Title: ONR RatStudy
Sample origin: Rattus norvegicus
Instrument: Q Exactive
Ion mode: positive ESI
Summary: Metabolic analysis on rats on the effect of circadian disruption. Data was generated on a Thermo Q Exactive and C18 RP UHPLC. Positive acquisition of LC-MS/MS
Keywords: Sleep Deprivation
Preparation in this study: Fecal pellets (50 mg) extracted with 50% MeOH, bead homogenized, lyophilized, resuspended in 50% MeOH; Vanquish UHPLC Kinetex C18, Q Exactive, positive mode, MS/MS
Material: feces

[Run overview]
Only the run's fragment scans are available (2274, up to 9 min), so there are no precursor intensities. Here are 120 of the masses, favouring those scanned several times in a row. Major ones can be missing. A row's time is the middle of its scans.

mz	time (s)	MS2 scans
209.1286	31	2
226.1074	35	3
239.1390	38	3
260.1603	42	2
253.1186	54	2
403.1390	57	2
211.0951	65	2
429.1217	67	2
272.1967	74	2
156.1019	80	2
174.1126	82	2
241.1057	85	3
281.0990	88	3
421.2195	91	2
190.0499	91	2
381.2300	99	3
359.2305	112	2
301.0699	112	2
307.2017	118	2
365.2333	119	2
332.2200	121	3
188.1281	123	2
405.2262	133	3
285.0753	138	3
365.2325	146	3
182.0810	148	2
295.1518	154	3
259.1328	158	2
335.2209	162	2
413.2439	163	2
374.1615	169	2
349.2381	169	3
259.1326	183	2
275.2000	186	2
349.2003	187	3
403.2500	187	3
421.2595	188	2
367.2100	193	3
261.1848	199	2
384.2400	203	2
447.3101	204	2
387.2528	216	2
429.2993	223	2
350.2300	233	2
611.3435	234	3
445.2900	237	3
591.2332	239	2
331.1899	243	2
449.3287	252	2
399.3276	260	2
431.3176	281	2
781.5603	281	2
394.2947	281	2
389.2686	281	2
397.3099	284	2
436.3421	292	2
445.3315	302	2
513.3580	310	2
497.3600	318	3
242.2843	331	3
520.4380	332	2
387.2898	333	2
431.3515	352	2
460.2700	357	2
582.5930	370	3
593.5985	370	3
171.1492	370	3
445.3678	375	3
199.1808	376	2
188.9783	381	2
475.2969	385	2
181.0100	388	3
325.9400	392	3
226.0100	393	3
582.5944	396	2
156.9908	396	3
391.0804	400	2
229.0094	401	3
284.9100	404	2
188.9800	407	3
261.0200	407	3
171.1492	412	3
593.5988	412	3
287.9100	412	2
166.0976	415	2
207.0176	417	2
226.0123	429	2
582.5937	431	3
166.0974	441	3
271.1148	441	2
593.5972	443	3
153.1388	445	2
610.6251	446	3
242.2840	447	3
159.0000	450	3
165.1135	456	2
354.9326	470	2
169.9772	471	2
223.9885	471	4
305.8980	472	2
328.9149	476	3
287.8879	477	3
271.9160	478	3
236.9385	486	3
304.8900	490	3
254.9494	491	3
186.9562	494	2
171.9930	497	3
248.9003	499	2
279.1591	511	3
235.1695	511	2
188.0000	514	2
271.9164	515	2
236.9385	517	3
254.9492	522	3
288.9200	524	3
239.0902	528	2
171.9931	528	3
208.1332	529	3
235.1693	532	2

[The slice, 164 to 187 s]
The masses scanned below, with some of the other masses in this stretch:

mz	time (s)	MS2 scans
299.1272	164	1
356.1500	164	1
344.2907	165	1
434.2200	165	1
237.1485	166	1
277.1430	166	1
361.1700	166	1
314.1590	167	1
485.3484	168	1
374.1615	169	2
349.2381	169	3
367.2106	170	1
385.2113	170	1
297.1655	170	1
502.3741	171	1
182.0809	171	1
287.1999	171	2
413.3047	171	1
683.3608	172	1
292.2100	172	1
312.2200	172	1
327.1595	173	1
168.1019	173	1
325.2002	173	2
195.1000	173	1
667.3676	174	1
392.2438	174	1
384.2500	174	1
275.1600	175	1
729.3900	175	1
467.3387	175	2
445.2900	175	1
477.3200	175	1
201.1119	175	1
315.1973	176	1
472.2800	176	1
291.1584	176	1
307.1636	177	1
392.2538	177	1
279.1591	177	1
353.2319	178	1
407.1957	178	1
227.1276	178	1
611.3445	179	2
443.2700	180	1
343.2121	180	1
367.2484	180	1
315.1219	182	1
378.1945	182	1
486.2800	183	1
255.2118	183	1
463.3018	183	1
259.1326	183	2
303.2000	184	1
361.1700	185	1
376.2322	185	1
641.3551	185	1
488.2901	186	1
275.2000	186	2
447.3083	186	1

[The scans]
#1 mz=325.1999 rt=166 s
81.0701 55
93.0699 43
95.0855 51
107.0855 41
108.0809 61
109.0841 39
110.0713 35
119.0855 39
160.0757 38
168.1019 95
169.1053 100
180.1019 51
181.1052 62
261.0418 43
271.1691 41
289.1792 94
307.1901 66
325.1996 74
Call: Neutral losses: H2O to 307.1901, 2 H2O to 289.1792, 3 H2O to 271.1691. Small ions: 108.0809 C7H10N+, 107.0855 C8H11+, 95.0855 C7H11+, 93.0699 C7H9+, 81.0701 C6H9+.

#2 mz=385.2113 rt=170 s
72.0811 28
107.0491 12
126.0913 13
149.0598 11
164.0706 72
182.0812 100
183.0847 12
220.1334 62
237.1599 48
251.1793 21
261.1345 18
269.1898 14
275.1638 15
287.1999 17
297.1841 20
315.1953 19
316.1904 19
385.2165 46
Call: Peaks explained: 251.1793 C19H23+, 237.1599 C13H21N2O2+, 220.1334 C13H18NO2+, 182.0812 C9H12NO3+, 164.0706 C9H10NO2+, 72.0811 C4H10N+. Ion formula probably C22H29N2O4+. Confidence 0.84.

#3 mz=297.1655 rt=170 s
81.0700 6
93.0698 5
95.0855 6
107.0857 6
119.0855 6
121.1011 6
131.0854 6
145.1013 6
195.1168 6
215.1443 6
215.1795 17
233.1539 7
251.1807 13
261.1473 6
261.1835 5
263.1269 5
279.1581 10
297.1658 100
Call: Ion formula probably C14H26NaO5+. Another ion of the same compound would help confirm this. Confidence 0.66.

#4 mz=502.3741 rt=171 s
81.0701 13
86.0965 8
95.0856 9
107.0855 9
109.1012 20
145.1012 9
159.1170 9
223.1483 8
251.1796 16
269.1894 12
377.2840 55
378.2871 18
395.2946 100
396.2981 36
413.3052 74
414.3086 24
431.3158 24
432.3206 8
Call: Composition C27H52NO7+; not identified further.

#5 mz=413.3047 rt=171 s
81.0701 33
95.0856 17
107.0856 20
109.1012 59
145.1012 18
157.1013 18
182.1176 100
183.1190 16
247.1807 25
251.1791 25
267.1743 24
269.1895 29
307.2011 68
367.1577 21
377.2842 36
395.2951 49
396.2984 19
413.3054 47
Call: Assigned ions: 395.2951 C27H39O2+, 377.2842 C27H37O+, 109.1012 C8H13+, 81.0701 C6H9+. Likely formula C27H44O5 ([M+H-2H2O]+, ion C27H41O3+). Confidence 0.72.

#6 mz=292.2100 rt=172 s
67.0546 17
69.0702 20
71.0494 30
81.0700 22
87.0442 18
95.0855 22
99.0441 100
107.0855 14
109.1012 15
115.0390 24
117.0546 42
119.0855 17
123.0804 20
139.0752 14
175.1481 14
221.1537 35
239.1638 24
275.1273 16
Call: Assigned product ions: 239.1638 C14H23O3+, 221.1537 C14H21O2+, 117.0546 C5H9O3+, 115.0390 C5H7O3+, 99.0441 C5H7O2+, 71.0494 C4H7O+. A weak lead: FA 14:1;O3, C14H26O5, [M+NH4]+. Confidence 0.70.

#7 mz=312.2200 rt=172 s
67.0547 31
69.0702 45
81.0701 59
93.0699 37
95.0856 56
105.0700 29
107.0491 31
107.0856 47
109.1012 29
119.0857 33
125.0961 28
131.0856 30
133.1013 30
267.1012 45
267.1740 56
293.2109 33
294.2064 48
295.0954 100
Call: Small ions: 107.0856 C8H11+, 95.0856 C7H11+, 93.0699 C7H9+, 81.0701 C6H9+, 69.0702 C5H9+.

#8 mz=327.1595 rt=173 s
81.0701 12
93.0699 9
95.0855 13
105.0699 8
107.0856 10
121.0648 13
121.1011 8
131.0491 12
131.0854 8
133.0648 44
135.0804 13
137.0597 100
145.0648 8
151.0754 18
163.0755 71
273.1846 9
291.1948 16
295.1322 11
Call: Fragment formulas: 163.0755 C10H11O2+, 137.0597 C8H9O2+. Composition C20H23O4+; not identified further. Confidence 1.00.

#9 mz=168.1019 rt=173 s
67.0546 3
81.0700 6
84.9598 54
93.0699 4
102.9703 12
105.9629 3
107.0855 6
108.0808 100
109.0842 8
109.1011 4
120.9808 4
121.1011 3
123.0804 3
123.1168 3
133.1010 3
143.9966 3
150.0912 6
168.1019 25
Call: Fragments: 150.0912 C9H12NO+, 108.0808 C7H10N+, 107.0855 C8H11+, 81.0700 C6H9+. Ion formula probably C9H14NO2+. Confidence 0.72.

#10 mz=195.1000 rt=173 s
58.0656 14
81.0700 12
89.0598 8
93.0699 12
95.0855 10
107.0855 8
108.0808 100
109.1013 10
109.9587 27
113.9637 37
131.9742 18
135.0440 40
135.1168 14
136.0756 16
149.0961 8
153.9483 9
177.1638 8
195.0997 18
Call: Composition C11H15O3+; not identified further. A better scan would help confirm this.

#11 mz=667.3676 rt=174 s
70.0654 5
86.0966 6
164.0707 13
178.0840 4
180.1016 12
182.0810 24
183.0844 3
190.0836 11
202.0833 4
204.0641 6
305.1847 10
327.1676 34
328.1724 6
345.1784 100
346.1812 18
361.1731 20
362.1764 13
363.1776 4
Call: Small ions: 86.0966 C5H12N+, 70.0654 C4H8N+.

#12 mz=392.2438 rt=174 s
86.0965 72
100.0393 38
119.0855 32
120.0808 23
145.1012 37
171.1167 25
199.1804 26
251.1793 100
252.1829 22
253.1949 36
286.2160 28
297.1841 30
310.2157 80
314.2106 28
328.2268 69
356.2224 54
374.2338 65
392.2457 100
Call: Assigned product ions: 310.2157 C21H28NO+, 251.1793 C19H23+. Likely formula C22H33NO5 ([M+H]+, ion C22H34NO5+). Confidence 0.89.

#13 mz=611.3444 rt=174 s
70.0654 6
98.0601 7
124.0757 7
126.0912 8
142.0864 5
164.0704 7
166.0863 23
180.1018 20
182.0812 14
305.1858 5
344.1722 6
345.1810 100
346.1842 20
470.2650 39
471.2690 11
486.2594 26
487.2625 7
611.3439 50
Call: Assigned ions: 486.2594 C26H36N3O6+, 470.2650 C26H36N3O5+, 345.1810 C19H25N2O4+, 166.0863 C9H12NO2+. Likely formula C33H46N4O7 ([M+H]+, ion C33H47N4O7+). Confidence 0.85.
Candidates for C33H46N4O7 [M+H]+, with the chance of each:
CCC1C(C=C2NC(Cc3[nH]c(CC4NC(=O)C(C(C)O)=C4C)c(C)c3CCC(=O)O)=C(CCC(=O)O)C2C)NC(=O)C1C (0.09)
CCC1C(CC2=NC(Cc3[nH]c(CC4NC(=O)C(CCO)=C4C)c(C)c3CCC(=O)O)C(CCC(=O)O)=C2C)NC(=O)C1C (in silico) (0.07)
CCC1=C(C)C(Cc2[nH]c(Cc3[nH]c(CC4NC(=O)C(C)C4CCO)c(C)c3CCC(=O)O)c(CCC(=O)O)c2C)NC1=O (in silico) (0.04)
not listed (0.80)

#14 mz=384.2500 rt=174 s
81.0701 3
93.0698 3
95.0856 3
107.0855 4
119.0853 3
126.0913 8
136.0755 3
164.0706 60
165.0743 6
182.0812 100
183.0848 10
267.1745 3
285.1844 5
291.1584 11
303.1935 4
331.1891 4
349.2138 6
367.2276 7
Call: Tentative formulas, best first: C19H34N3O5+ 0.10.

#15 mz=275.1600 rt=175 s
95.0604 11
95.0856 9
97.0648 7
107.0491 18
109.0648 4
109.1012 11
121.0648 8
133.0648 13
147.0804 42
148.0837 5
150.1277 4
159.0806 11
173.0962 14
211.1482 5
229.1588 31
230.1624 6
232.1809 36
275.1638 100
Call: Small ions: 109.1012 C8H13+, 95.0856 C7H11+, 95.0604 C5H7N2+.

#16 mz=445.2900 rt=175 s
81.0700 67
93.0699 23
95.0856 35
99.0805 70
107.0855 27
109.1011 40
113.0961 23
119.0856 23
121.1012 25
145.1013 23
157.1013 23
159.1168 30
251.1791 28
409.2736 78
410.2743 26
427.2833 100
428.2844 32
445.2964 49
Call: Tentative formulas, best first: C25H42NaO5+ 0.12. Small ions: 159.1168 C12H15+, 109.1011 C8H13+, 107.0855 C8H11+, 95.0856 C7H11+, 81.0700 C6H9+.

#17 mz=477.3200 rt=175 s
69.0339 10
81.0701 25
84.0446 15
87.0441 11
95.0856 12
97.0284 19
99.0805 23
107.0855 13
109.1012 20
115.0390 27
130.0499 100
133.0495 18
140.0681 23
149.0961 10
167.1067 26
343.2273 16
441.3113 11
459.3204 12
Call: Ion formula probably C28H45O6+. A better scan would help confirm this. Confidence 0.88.

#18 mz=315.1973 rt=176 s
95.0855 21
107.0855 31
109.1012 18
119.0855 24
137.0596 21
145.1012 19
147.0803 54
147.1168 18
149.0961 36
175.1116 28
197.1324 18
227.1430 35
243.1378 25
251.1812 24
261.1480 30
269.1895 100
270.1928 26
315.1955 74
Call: Assigned ions: 269.1895 C19H25O+, 261.1480 C16H21O3+, 227.1430 C16H19O+, 149.0961 C10H13O+, 147.0803 C10H11O+, 107.0855 C8H11+. Composition C20H27O3+; not identified further. Confidence 1.00.

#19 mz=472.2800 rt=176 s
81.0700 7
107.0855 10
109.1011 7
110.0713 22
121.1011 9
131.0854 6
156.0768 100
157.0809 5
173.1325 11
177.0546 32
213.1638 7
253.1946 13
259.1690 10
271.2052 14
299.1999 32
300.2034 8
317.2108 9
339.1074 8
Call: Fragments: 299.1999 C20H27O2+, 177.0546 C10H9O3+, 156.0768 C6H10N3O2+. Ion formula probably C26H38N3O5+. Confidence 0.70.

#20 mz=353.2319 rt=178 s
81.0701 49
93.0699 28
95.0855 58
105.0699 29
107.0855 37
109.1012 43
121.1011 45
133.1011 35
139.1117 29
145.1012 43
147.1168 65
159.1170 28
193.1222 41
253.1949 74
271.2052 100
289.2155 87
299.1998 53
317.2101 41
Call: Fragments: 299.1998 C20H27O2+, 289.2155 C19H29O2+, 271.2052 C19H27O+, 253.1949 C19H25+, 147.1168 C11H15+, 95.0855 C7H11+. Composition C20H33O5+; not identified further. Confidence 0.97.

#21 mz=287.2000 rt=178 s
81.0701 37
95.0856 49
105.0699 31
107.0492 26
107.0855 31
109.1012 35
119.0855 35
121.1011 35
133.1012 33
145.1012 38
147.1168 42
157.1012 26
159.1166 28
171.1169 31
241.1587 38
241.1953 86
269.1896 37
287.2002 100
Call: Fragment formulas: 241.1953 C18H25+, 147.1168 C11H15+, 95.0856 C7H11+. Composition C19H27O2+; not identified further. Confidence 1.00.

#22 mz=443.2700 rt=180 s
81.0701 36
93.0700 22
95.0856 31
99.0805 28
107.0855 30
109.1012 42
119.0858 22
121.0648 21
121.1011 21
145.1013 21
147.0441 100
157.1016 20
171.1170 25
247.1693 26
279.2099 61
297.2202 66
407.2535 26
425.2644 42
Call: Tentative formulas, best first: C29H35N2O2+ 0.15. Small ions: 171.1170 C13H15+, 109.1012 C8H13+, 107.0855 C8H11+, 95.0856 C7H11+, 81.0701 C6H9+.

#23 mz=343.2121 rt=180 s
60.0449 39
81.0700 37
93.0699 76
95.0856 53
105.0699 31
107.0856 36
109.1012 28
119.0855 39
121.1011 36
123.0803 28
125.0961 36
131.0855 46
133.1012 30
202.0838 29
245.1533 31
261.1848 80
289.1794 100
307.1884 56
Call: Peaks explained: 289.1794 C18H25O3+, 261.1848 C17H25O2+, 93.0699 C7H9+. Likely formula C18H30O6 ([M+H]+, ion C18H31O6+). Confidence 0.93.

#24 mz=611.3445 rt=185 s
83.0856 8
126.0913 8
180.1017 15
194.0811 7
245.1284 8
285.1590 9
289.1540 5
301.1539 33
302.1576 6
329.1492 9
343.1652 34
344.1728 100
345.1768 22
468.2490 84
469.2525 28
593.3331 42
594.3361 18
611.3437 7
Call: Fragments: 593.3331 C33H45N4O6+, 468.2490 C26H34N3O5+, 343.1652 C19H23N2O4+, 301.1539 C17H21N2O3+, 285.1590 C17H21N2O2+, 180.1017 C10H14NO2+. Likely formula C33H46N4O7 ([M+H]+, ion C33H47N4O7+). Confidence 0.97.

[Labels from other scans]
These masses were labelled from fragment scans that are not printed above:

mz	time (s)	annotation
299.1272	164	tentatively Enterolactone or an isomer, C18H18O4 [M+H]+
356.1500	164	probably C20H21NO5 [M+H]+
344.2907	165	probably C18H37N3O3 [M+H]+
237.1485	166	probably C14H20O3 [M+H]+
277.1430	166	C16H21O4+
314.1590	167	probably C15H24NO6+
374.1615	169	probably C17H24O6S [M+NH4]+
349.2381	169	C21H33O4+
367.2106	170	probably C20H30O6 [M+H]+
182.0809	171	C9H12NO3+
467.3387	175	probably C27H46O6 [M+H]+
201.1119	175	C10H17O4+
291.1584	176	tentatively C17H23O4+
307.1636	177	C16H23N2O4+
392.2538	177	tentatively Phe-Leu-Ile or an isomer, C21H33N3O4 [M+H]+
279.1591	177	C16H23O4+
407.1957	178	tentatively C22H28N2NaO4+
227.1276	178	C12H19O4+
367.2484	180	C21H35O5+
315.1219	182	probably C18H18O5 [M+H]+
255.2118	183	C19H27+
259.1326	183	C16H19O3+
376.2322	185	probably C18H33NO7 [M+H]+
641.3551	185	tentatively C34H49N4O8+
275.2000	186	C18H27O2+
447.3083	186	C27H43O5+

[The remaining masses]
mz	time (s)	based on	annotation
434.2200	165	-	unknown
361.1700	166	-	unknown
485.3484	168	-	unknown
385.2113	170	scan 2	tentatively C22H29N2O4+
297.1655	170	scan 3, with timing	probably [M+Na]+ of the molecule that gives 292.2100 (tentatively FA 14:1;O3)
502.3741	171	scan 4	probably C27H52NO7+
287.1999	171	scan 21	C19H27O2+
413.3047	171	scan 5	probably C27H44O5 [M+H-2H2O]+
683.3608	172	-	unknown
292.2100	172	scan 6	tentatively FA 14:1;O3, C14H26O5 [M+NH4]+
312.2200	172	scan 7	unknown
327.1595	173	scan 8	C20H23O4+
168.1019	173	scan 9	tentatively C9H14NO2+
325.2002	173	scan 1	unknown
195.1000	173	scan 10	probably C11H15O3+
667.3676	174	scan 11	unknown
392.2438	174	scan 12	probably C22H33NO5 [M+H]+
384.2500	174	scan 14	unknown
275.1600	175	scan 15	unknown
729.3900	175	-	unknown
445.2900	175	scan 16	unknown
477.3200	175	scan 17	tentatively C28H45O6+
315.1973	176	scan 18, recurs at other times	C20H27O3+ (perhaps background, or a peak's tail)
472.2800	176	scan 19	tentatively C26H38N3O5+
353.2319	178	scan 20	C20H33O5+
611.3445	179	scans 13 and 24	probably C33H46N4O7 [M+H]+
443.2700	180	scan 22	unknown
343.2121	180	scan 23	probably C18H30O6 [M+H]+
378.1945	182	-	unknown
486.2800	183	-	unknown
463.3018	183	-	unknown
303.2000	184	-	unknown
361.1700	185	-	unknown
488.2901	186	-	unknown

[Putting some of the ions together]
- At 172 s, 2 masses probably come from one molecule, tentatively FA 14:1;O3 (C14H26O5): 292.2100 [M+NH4]+ and 297.1655 [M+Na]+.